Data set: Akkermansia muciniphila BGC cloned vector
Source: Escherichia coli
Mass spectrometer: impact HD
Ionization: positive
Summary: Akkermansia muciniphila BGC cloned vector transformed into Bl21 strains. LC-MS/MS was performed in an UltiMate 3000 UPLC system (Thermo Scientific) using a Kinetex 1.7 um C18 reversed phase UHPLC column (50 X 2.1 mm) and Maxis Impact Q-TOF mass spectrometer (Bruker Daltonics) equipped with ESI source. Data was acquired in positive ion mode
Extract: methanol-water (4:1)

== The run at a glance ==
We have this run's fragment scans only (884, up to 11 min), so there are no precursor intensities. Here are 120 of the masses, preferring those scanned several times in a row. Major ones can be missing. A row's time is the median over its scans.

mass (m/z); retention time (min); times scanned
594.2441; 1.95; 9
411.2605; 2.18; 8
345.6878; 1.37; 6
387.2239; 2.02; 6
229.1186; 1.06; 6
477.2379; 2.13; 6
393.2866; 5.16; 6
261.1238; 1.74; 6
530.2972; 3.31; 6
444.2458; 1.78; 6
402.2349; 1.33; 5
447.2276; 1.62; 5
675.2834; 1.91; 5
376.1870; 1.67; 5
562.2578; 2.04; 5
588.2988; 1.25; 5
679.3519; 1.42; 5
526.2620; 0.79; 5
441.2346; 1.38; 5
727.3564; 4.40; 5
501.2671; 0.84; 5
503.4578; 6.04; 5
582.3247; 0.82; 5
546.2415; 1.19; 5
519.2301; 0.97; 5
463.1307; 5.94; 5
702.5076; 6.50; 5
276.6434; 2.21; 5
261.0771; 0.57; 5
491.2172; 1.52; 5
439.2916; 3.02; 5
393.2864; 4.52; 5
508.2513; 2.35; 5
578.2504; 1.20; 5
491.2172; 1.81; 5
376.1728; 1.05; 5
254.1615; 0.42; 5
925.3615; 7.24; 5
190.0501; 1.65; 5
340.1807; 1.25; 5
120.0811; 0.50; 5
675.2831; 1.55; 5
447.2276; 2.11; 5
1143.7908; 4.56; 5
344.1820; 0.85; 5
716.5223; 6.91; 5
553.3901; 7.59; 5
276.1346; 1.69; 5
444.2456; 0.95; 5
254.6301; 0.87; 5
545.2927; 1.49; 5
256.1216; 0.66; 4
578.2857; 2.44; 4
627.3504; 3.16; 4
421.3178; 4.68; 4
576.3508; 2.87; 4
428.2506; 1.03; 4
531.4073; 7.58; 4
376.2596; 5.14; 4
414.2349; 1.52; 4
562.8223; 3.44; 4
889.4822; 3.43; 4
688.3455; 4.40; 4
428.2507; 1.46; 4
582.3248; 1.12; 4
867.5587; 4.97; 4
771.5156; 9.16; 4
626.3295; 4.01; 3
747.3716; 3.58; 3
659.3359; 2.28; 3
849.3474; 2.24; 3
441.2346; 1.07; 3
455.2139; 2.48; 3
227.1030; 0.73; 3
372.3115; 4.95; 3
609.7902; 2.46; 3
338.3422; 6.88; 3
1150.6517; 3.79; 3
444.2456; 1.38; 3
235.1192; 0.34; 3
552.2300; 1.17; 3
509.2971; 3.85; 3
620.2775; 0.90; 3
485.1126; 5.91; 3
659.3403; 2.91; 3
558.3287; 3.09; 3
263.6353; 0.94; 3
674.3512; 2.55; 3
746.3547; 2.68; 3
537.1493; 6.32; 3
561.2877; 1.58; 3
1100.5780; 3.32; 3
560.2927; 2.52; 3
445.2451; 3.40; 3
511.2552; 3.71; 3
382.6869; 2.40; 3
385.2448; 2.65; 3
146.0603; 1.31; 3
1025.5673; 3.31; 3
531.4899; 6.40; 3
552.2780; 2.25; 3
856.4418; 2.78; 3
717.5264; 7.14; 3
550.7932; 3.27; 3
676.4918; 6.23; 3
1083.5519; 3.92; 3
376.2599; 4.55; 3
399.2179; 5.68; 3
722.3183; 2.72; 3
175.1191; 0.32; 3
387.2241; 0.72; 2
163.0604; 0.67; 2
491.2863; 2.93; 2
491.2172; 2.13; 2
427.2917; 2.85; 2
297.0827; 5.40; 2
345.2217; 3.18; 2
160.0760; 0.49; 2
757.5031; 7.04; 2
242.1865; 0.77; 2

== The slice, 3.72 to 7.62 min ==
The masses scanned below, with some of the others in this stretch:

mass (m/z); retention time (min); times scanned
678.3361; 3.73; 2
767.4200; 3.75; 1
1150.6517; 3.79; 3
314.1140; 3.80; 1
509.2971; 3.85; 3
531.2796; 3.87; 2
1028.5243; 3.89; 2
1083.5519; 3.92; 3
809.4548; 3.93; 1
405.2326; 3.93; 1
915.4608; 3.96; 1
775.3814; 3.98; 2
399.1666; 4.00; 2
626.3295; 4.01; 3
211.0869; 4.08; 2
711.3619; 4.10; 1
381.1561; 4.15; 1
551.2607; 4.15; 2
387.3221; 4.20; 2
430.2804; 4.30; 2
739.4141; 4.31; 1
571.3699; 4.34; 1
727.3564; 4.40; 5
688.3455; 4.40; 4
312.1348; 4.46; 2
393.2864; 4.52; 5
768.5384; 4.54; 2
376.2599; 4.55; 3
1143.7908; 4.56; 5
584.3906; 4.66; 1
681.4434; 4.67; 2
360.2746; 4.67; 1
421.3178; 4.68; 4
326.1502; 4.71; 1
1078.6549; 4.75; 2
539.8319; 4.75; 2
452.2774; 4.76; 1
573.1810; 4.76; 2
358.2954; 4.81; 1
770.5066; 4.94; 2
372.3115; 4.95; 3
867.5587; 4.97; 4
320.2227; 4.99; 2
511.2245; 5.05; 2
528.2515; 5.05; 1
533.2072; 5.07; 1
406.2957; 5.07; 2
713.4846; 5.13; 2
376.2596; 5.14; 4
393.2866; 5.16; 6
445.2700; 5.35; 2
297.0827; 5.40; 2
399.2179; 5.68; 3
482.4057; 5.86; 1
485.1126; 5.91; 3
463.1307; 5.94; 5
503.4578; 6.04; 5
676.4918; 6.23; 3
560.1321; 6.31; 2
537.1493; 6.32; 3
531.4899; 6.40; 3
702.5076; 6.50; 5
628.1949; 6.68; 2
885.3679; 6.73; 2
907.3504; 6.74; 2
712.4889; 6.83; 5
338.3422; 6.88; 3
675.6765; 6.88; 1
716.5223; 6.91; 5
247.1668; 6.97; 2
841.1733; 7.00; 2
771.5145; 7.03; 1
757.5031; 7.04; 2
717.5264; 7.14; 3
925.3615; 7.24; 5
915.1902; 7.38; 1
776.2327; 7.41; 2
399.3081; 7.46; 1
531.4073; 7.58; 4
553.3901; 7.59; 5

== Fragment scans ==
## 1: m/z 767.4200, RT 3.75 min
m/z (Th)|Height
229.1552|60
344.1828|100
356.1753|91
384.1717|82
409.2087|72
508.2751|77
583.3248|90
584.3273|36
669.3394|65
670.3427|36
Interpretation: Unknown.

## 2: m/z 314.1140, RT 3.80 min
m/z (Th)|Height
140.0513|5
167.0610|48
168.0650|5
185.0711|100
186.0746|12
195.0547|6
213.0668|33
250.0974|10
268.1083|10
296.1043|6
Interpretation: [M+H]+ of C16H15N3O4; best candidate, uncertain: CC(O)C(NC(=O)c1cc2c(cn1)[nH]c1ccccc12)C(=O)O. Confidence 0.62.
Peaks:
167.0610 C11H7N2+
185.0711 C11H9N2O+
213.0668 C12H9N2O2+
250.0974 C15H12N3O+ (loss of CH2O2 + H2O)
268.1083 C15H14N3O2+ (loss of CH2O2)
296.1043 C16H14N3O3+ (loss of H2O)
Chance of each structure for C16H15N3O4 [M+H]+:
CC(O)C(NC(=O)c1cc2c(cn1)[nH]c1ccccc12)C(=O)O: 62%
none of these: 38%

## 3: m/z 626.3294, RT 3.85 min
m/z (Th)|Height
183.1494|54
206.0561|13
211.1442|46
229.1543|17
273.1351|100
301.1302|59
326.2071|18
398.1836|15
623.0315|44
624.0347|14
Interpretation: Likely formula C31H43N7O7 ([M+H]+, ion C31H44N7O7+). Confidence 0.85.
Peaks:
183.1494 C10H19N2O+
206.0561 C9H8N3O3+
211.1442 C11H19N2O2+
273.1351 C14H17N4O2+
301.1302 C15H17N4O3+
326.2071 C14H26N6O3+•
398.1836 C20H24N5O4+

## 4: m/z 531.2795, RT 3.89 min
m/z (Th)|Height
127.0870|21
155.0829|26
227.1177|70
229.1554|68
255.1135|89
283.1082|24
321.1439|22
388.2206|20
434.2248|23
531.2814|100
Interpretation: Likely formula C25H40N4O7 ([M+Na]+, ion C25H40N4NaO7+). Another ion of the same compound would help confirm this. Confidence 0.90.
Peaks:
127.0870 C6H11N2O+
227.1177 C14H15N2O+
229.1554 C11H21N2O3+
255.1135 C15H15N2O2+
283.1082 C16H15N2O3+
321.1439 C14H22N2NaO5+
388.2206 C19H31N3NaO4+
531.2814 precursor

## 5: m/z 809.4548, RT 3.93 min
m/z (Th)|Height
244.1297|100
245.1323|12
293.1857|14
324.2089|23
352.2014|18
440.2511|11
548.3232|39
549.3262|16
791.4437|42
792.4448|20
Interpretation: Losses from the precursor: H2O to 791.4437.

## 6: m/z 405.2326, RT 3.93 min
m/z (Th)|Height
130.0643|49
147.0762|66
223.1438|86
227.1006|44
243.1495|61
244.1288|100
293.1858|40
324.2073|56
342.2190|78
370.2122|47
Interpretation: No confident match or formula.

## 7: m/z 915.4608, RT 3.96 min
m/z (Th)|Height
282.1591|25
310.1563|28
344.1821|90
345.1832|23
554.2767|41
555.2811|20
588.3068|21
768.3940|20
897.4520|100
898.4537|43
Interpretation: Losses from the precursor: H2O to 897.4520.

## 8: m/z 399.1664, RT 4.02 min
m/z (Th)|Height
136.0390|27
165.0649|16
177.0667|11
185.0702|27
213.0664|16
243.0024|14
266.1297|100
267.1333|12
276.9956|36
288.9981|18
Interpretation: Likely formula C20H22N4O5 ([M+H]+, ion C20H23N4O5+). Confidence 0.70.
Peaks:
136.0390 C7H6NO2+
177.0667 C9H9N2O2+
213.0664 C12H9N2O2+
266.1297 C16H16N3O+

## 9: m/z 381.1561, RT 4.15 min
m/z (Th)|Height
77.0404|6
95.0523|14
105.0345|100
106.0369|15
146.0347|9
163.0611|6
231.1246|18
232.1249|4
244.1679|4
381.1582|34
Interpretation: Ion formula probably C20H21N4O4+. Confidence 0.64.
Peaks:
105.0345 C7H5O+
146.0347 C7H4N3O+
163.0611 C7H7N4O+
231.1246 C12H15N4O+
381.1582 precursor
Chance of each structure for C20H20N4O4 [M+H]+:
CCC(C)C(C(=O)O)N(C(=O)c1ccccc1)C(=O)c1cccc(N=[N+]=[N-])c1 (in silico): 12%
none of these: 88%

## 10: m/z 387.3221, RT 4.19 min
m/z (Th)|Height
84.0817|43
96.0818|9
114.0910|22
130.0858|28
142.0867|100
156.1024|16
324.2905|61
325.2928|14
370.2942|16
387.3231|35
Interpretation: Likely formula C21H42N2O4 ([M+H]+, ion C21H43N2O4+). Confidence 0.86. Likely class: Carboxylic acids and derivatives.
Peaks:
84.0817 C5H10N+
96.0818 C6H10N+
114.0910 C6H12NO+
130.0858 C6H12NO2+
142.0867 C7H12NO2+
156.1024 C8H14NO2+
324.2905 C20H38NO2+ (loss of CH5NO2)
387.3231 precursor
Chance of each structure for C21H42N2O4 [M+H]+:
CCCCCCCCCCCCOC(=O)CCNCCCCC(N)C(=O)O (in silico): 5%
CCCCCCCCCCCCOC(=O)CCNC(CCCCN)C(=O)O (in silico): 5%
none of these: 90%

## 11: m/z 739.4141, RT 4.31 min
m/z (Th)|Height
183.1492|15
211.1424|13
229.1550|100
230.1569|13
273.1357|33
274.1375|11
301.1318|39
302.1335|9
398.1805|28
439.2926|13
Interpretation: Likely formula C37H54N8O8 ([M+H]+, ion C37H55N8O8+). Confidence 0.82. Likely class: Carboxylic acids and derivatives.
Peaks:
183.1492 C10H19N2O+
229.1550 C11H21N2O3+
273.1357 C14H17N4O2+
301.1318 C17H19NO4+•

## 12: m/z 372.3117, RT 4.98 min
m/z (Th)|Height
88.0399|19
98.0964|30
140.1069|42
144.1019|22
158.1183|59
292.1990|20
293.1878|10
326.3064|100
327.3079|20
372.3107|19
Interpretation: Ion formula C21H42NO4+; adduct and structure open. Confidence 1.00.
Peaks:
88.0399 C3H6NO2+
98.0964 C6H12N+
140.1069 C8H14NO+
144.1019 C7H14NO2+
158.1183 C8H16NO2+
326.3064 C20H40NO2+ (loss of CH2O2)
372.3107 precursor

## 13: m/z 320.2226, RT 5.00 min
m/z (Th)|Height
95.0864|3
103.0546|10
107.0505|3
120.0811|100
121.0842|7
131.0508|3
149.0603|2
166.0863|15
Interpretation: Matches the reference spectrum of Phe-C10:0. Formula C19H29NO3, ion [M+H]+, structure C(C)CCCCCCCC(=O)NC(Cc1ccccc1)C(=O)O.
Peaks:
95.0864 C7H11+
103.0546 C8H7+
120.0811 C8H10N+ phenylalanine immonium
149.0603 C9H9O2+ from *C(Cc1ccccc1)C(=O)O
166.0863 C9H12NO2+ from *NC(Cc1ccccc1)C(=O)O

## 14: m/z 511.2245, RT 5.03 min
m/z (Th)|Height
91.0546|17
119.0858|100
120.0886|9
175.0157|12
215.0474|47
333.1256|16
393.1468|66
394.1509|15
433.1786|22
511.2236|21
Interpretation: Ion formula probably C29H36O6P+. Confidence 0.78.
Peaks:
91.0546 C7H7+
119.0858 C9H11+
175.0157 C6H8O4P+
215.0474 C9H12O4P+
333.1256 C18H22O4P+
393.1468 C20H26O6P+
433.1786 C23H30O6P+ (loss of C6H6)
511.2236 precursor
Chance of each structure for C29H35O6P [M+H]+:
CC(C)(c1ccccc1)c1ccc(OP2(=O)OCC(CO)(CO)CO2)c(C(C)(C)c2ccccc2)c1 (in silico): 10%
none of these: 90%

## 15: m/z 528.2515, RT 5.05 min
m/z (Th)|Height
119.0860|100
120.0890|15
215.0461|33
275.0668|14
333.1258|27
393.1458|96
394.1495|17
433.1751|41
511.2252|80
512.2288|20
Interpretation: Ion formula probably C29H39NO6P+.

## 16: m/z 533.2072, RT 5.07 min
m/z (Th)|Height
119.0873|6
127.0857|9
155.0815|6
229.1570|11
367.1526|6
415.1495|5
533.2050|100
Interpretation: Ion formula probably C29H35NaO6P+. Another ion of the same compound would help confirm this.

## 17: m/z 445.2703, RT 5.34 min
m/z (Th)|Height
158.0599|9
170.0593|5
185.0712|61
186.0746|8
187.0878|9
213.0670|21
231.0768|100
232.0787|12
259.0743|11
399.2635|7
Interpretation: Likely formula C25H36N2O5 ([M+H]+, ion C25H37N2O5+). Confidence 0.71.
Peaks:
158.0599 C10H8NO+
185.0712 C11H9N2O+
187.0878 C11H11N2O+
213.0670 C12H9N2O2+
231.0768 C12H11N2O3+

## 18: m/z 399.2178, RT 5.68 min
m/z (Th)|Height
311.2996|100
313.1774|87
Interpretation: Ion formula probably C19H36NaO5S+. This scan alone may not settle the call.

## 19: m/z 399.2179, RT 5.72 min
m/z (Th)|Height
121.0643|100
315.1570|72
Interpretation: Ion formula probably C19H36NaO5S+. This scan alone may not settle the call. Confidence 0.69.
Peaks:
121.0643 C8H9O+

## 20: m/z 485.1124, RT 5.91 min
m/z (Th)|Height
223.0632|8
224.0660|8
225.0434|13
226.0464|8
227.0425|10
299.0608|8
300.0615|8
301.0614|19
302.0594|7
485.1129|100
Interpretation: Reads as siloxane background ion. Confidence 0.90.

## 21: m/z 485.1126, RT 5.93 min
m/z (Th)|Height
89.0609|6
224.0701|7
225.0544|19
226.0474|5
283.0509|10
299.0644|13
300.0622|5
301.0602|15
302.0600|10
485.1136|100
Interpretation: Ion formula C23H21F3N2NaO3S+; adduct and structure open. Another ion of the same compound would help confirm this. Confidence 0.90.
Peaks:
283.0509 C13H10F3N2S+
485.1136 precursor

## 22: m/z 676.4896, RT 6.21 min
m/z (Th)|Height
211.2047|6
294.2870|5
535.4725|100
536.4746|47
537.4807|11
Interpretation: PE 31:1, C36H70NO8P, [M+H]+; phosphatidylethanolamine by its class-specific fragments.
Peaks:
535.4725 C34H63O4+

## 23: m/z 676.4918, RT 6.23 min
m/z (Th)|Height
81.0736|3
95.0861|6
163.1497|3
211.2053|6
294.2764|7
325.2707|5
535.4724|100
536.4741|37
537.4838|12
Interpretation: [M+H]+ of PE 31:1, C36H70NO8P (rule-based lipid annotation).
Peaks:
95.0861 C7H11+
211.2053 C14H27O+
535.4724 C34H63O4+

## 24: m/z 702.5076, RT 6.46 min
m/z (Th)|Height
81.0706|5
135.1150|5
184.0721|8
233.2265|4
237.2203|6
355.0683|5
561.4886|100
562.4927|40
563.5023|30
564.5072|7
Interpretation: Ion formula C38H73NO8P+; adduct and structure open. Confidence 0.99.
Peaks:
81.0706 C6H9+
233.2265 C17H29+
561.4886 C36H65O4+

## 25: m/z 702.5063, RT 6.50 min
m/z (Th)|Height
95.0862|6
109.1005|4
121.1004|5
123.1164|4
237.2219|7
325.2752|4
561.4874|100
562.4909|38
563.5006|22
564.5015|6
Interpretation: PE 33:2, C38H72NO8P, [M+H]+; phosphatidylethanolamine by its class-specific fragments.
Peaks:
95.0862 C7H11+
123.1164 C9H15+
237.2219 C16H29O+
325.2752 C20H37O3+
561.4874 C36H65O4+

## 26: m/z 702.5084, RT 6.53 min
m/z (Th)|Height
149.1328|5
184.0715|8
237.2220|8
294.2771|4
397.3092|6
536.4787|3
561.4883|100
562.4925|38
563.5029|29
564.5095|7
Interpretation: Ion formula C38H73NO8P+; adduct and structure open. Confidence 0.99. Likely class: Glycerophospholipids.
Peaks:
149.1328 C11H17+
237.2220 C16H29O+
397.3092 C20H46O5P+
561.4883 C36H65O4+

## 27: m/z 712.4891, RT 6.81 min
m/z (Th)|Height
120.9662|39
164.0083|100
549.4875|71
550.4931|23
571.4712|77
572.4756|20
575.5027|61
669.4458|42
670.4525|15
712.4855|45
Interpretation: Likely formula C37H72NO8P ([M+Na]+, ion C37H72NNaO8P+). Confidence 0.93.
Peaks:
164.0083 C2H8NNaO4P+
571.4712 C35H64NaO4+
575.5027 C35H68NaO4+
712.4855 precursor

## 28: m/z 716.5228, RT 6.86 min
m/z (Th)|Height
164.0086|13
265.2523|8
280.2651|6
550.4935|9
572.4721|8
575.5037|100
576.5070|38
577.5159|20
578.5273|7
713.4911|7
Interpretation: phosphatidylethanolamine; PE 34:2; C39H74NO8P; [M+H]+. Sum composition; the individual chains are not resolved.
Peaks:
265.2523 C18H33O+
280.2651 C18H34NO+
575.5037 C37H67O4+

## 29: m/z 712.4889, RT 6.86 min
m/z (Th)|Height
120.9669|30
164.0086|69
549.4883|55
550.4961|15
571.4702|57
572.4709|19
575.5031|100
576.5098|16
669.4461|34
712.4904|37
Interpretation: Likely formula C37H72NO8P ([M+Na]+, ion C37H72NNaO8P+). Confidence 0.93.
Peaks:
164.0086 C2H8NNaO4P+
571.4702 C35H64NaO4+
575.5031 C35H68NaO4+
669.4461 C35H67NaO8P+ (loss of C2H5N)
712.4904 precursor

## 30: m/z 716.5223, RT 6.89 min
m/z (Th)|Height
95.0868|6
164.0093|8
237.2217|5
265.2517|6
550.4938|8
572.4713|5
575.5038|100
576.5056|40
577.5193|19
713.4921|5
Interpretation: Lipid: PE 34:2 (C39H74NO8P, [M+H]+).
Peaks:
95.0868 C7H11+
237.2217 C16H29O+
575.5038 C37H67O4+
577.5193 C37H69O4+

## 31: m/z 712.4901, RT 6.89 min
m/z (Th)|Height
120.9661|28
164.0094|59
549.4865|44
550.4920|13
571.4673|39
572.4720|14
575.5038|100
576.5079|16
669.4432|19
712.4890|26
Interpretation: Likely formula C37H72NO8P ([M+Na]+, ion C37H72NNaO8P+). Confidence 0.93.
Peaks:
164.0094 C2H8NNaO4P+
549.4865 C33H66NaO4+
575.5038 C35H68NaO4+
712.4890 precursor

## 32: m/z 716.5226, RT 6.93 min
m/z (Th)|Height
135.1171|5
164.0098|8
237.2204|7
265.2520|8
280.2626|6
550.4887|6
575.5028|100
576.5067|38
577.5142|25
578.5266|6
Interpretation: Level 3: PE 34:2 | C39H74NO8P | [M+H]+.
Peaks:
135.1171 C10H15+

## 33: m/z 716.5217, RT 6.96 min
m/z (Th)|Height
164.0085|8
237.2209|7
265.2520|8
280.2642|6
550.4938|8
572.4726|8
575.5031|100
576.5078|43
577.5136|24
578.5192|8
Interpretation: PE 34:2, C39H74NO8P, [M+H]+; phosphatidylethanolamine by its class-specific fragments. Only the total of carbons and double bonds is known.
Peaks:
237.2209 C16H29O+
280.2642 C18H34NO+
575.5031 C37H67O4+

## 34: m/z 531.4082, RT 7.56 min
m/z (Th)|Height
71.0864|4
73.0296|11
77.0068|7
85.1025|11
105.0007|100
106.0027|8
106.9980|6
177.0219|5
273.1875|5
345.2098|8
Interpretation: Likely formula C30H58O5S ([M+H]+, ion C30H59O5S+). Confidence 1.00. Likely class: Carboxylic acids and derivatives.
Peaks:
71.0864 C5H11+
105.0007 C3H5O2S+
106.9980 C2H3O5+
177.0219 C6H9O4S+
345.2098 C18H33O4S+
Chance of each structure for C30H58O5S [M+H]+:
Didodecyl 3,3'-sulphinylbispropionate, CCCCCCCCCCCCOC(=O)CC[S+]([O-])CCC(=O)OCCCCCCCCCCCC: 44%
CCCCCCCCCCCCOC(=O)CCSCCC(=O)OCCCCCCC(O)CCCCC: 4%
CCCCCCCCCCCCOC(=O)CCSCC(O)C(=O)OCCCCCCCCCCCC: 3%
CCCCCCCCCCCCOC(=O)CCSCCC(=O)OCCCCCCCCCCCCO (in silico): 3%
none of these: 46%

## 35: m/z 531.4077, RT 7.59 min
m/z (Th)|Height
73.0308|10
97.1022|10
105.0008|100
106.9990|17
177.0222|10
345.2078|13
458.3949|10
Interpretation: Likely formula C30H58O5S ([M+H]+, ion C30H59O5S+). Confidence 0.96.
Peaks:
97.1022 C7H13+
105.0008 C3H5O2S+
177.0222 C6H9O4S+
Chance of each structure for C30H58O5S [M+H]+:
Didodecyl 3,3'-sulphinylbispropionate, CCCCCCCCCCCCOC(=O)CC[S+]([O-])CCC(=O)OCCCCCCCCCCCC: 44%
CCCCCCCCCCCCOC(=O)CCSCCC(=O)OCCCCCCC(O)CCCCC: 4%
CCCCCCCCCCCCOC(=O)CCSCC(O)C(=O)OCCCCCCCCCCCC: 3%
CCCCCCCCCCCCOC(=O)CCSCCC(=O)OCCCCCCCCCCCCO (in silico): 3%
none of these: 46%

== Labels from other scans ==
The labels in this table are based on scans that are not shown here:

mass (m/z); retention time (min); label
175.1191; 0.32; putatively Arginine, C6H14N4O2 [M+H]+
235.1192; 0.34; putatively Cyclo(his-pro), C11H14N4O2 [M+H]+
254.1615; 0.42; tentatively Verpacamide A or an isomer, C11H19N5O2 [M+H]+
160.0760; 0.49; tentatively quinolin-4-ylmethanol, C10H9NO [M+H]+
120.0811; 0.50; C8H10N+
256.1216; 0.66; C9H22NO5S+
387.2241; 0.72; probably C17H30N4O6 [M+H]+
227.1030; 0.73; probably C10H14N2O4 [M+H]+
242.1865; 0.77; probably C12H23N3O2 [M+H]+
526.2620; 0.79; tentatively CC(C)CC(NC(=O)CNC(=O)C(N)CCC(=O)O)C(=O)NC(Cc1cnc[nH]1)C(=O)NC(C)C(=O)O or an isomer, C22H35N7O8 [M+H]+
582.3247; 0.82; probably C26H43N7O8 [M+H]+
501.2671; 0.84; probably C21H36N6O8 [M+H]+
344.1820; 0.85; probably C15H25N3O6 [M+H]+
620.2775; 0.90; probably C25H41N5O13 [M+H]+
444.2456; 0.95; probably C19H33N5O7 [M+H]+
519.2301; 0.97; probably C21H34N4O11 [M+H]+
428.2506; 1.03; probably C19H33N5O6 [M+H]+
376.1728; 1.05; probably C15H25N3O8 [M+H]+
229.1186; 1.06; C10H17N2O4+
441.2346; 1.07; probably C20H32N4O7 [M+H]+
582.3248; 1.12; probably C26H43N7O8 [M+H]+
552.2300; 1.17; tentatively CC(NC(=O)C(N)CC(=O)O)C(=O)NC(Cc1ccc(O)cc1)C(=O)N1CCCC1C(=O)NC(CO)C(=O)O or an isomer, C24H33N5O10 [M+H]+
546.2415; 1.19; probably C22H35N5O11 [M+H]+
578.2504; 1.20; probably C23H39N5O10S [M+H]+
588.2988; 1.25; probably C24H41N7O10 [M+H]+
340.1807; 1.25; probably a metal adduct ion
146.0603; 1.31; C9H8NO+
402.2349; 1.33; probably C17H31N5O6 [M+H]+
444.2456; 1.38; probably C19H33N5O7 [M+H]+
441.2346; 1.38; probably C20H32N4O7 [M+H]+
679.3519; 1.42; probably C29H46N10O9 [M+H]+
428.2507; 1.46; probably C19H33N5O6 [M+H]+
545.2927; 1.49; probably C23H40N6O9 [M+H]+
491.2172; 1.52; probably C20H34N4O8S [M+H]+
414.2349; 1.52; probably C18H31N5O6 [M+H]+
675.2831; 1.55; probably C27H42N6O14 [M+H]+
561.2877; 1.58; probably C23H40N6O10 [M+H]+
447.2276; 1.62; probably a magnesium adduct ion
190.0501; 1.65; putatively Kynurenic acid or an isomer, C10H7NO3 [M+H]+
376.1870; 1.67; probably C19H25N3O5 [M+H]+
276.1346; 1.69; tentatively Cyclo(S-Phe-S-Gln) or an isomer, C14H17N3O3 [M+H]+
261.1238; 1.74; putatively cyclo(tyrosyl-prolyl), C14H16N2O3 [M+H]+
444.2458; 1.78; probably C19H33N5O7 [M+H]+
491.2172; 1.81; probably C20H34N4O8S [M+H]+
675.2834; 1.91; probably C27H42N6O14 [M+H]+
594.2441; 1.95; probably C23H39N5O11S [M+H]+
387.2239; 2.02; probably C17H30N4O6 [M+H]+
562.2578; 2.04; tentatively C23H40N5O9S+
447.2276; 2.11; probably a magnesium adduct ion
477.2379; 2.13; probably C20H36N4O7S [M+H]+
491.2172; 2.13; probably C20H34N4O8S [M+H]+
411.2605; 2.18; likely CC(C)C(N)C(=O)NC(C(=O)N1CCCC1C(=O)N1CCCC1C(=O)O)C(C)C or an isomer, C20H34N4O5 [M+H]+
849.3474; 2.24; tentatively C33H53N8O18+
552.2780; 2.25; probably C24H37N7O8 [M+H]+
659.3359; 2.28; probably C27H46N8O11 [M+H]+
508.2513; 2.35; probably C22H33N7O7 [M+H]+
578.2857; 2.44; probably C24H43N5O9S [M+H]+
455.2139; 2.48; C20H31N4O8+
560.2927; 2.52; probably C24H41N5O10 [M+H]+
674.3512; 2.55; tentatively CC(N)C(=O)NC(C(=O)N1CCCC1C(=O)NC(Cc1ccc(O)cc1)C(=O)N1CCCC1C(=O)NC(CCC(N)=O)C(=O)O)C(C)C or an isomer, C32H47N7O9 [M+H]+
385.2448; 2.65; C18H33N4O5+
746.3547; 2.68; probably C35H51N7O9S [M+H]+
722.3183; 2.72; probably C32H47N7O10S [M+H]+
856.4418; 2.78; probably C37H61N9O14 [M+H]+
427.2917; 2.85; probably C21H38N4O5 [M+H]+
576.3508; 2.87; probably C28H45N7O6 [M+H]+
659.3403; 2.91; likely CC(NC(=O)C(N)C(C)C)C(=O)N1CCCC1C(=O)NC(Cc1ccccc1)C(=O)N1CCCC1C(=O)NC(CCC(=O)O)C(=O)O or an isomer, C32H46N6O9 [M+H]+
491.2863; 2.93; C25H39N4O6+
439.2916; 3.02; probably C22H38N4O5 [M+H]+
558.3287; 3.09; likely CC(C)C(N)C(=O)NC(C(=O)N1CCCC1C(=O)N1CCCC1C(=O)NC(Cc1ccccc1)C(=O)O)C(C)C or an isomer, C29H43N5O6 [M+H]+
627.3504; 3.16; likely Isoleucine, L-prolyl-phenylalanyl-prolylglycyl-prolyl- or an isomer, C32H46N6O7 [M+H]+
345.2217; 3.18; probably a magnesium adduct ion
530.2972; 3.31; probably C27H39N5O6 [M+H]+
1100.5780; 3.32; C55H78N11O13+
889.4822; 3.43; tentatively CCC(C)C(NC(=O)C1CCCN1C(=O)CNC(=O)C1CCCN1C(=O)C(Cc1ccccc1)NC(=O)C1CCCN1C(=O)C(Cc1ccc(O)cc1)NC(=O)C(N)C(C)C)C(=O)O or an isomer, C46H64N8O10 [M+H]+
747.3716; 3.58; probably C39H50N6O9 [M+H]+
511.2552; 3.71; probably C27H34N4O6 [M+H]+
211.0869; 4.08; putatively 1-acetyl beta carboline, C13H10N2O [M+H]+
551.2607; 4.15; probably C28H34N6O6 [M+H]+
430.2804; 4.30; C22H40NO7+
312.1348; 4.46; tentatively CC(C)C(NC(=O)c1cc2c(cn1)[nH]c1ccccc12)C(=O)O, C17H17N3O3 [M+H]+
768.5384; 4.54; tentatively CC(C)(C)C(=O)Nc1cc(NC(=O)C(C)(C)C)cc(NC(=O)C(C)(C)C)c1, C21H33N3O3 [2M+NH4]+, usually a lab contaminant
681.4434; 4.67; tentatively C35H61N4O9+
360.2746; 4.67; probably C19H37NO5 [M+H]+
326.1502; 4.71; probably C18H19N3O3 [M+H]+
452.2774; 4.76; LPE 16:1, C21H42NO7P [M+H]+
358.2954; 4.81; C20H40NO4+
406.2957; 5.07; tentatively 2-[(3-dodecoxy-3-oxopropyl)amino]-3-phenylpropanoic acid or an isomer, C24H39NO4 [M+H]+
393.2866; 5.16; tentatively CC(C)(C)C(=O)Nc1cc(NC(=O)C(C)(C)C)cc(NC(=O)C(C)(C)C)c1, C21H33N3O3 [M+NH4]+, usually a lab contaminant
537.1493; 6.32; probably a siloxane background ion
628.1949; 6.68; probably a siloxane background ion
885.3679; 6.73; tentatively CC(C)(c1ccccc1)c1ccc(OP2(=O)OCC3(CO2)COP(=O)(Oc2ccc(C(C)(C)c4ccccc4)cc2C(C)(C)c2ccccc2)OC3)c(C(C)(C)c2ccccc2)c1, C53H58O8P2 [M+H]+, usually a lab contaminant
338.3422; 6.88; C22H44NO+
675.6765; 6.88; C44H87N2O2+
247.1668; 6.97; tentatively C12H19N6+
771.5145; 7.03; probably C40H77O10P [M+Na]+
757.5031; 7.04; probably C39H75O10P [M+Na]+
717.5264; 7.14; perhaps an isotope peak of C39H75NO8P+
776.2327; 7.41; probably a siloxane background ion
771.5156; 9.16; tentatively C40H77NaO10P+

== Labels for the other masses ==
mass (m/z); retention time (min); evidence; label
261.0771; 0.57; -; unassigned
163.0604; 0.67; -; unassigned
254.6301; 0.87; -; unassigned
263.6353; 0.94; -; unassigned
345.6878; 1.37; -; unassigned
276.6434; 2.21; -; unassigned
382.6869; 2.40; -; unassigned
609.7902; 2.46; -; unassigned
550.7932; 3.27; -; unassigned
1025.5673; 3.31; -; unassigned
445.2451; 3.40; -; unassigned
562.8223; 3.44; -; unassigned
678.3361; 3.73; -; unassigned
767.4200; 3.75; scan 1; unassigned
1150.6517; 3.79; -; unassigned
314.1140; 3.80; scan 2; tentatively CC(O)C(NC(=O)c1cc2c(cn1)[nH]c1ccccc12)C(=O)O, C16H15N3O4 [M+H]+
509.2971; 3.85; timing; probably [M+H]+ of the molecule that gives 531.2796 (C25H40N4O7)
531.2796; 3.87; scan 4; probably C25H40N4O7 [M+Na]+
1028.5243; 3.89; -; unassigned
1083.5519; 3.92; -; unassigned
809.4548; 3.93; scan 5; unassigned
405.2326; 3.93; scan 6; unassigned
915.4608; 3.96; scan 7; unassigned
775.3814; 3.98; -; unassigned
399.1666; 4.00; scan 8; probably C20H22N4O5 [M+H]+
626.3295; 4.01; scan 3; probably C31H43N7O7 [M+H]+
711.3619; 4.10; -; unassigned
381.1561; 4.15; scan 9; tentatively C20H21N4O4+
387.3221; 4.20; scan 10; probably C21H42N2O4 [M+H]+
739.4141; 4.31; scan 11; probably C37H54N8O8 [M+H]+
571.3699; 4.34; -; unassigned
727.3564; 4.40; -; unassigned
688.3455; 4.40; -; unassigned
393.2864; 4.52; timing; probably [M+NH4]+ of the molecule that gives 768.5384 (C21H33N3O3), usually a lab contaminant
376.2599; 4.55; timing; probably [M+H]+ of the molecule that gives 768.5384 (C21H33N3O3), usually a lab contaminant
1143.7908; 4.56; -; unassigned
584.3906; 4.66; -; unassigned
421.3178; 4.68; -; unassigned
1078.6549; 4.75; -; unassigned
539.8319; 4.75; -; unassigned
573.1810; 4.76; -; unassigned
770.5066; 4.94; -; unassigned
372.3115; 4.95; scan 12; C21H42NO4+
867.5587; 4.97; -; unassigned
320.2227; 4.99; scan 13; putatively Phe-C10:0, C19H29NO3 [M+H]+
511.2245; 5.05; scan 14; tentatively C29H36O6P+
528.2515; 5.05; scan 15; tentatively C29H39NO6P+
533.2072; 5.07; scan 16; tentatively C29H35NaO6P+
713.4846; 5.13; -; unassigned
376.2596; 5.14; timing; probably [M+H]+ of the molecule that gives 393.2866 (C21H33N3O3), usually a lab contaminant
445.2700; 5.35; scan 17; probably C25H36N2O5 [M+H]+
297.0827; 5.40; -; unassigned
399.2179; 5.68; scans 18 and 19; tentatively C19H36NaO5S+
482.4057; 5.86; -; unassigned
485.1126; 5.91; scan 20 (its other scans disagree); probably a siloxane background ion
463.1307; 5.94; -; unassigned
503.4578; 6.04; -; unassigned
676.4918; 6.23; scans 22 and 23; PE 31:1, C36H70NO8P [M+H]+
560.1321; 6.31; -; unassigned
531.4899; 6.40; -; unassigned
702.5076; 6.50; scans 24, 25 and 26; PE 33:2, C38H72NO8P [M+H]+
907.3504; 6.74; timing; probably [M+Na]+ of the molecule that gives 885.3679 (C53H58O8P2), usually a lab contaminant
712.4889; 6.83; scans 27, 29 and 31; probably C37H72NO8P [M+Na]+
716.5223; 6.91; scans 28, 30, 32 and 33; PE 34:2, C39H74NO8P [M+H]+
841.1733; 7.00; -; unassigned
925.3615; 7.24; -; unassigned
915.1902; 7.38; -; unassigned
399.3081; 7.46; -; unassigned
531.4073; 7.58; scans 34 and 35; probably C30H58O5S [M+H]+
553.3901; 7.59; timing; probably [M+Na]+ of the molecule that gives 531.4073 (C30H58O5S)

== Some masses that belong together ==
- At 3.87 min, 2 masses probably come from one molecule, C25H40N4O7: 531.2796 [M+Na]+ and 509.2971 [M+H]+.
- At 4.54 min, 3 masses probably come from one molecule, tentatively CC(C)(C)C(=O)Nc1cc(NC(=O)C(C)(C)C)cc(NC(=O)C(C)(C)C)c1 (C21H33N3O3), usually a lab contaminant: 768.5384 [2M+NH4]+, 376.2599 [M+H]+ and 393.2864 [M+NH4]+.
- At 5.16 min, 2 masses probably come from one molecule, tentatively CC(C)(C)C(=O)Nc1cc(NC(=O)C(C)(C)C)cc(NC(=O)C(C)(C)C)c1 (C21H33N3O3), usually a lab contaminant: 393.2866 [M+NH4]+ and 376.2596 [M+H]+.
- At 6.73 min, 2 masses probably come from one molecule, tentatively CC(C)(c1ccccc1)c1ccc(OP2(=O)OCC3(CO2)COP(=O)(Oc2ccc(C(C)(C)c4ccccc4)cc2C(C)(C)c2ccccc2)OC3)c(C(C)(C)c2ccccc2)c1 (C53H58O8P2), usually a lab contaminant: 885.3679 [M+H]+ and 907.3504 [M+Na]+.
- At 7.58 min, 2 masses probably come from one molecule, C30H58O5S: 531.4073 [M+H]+ and 553.3901 [M+Na]+.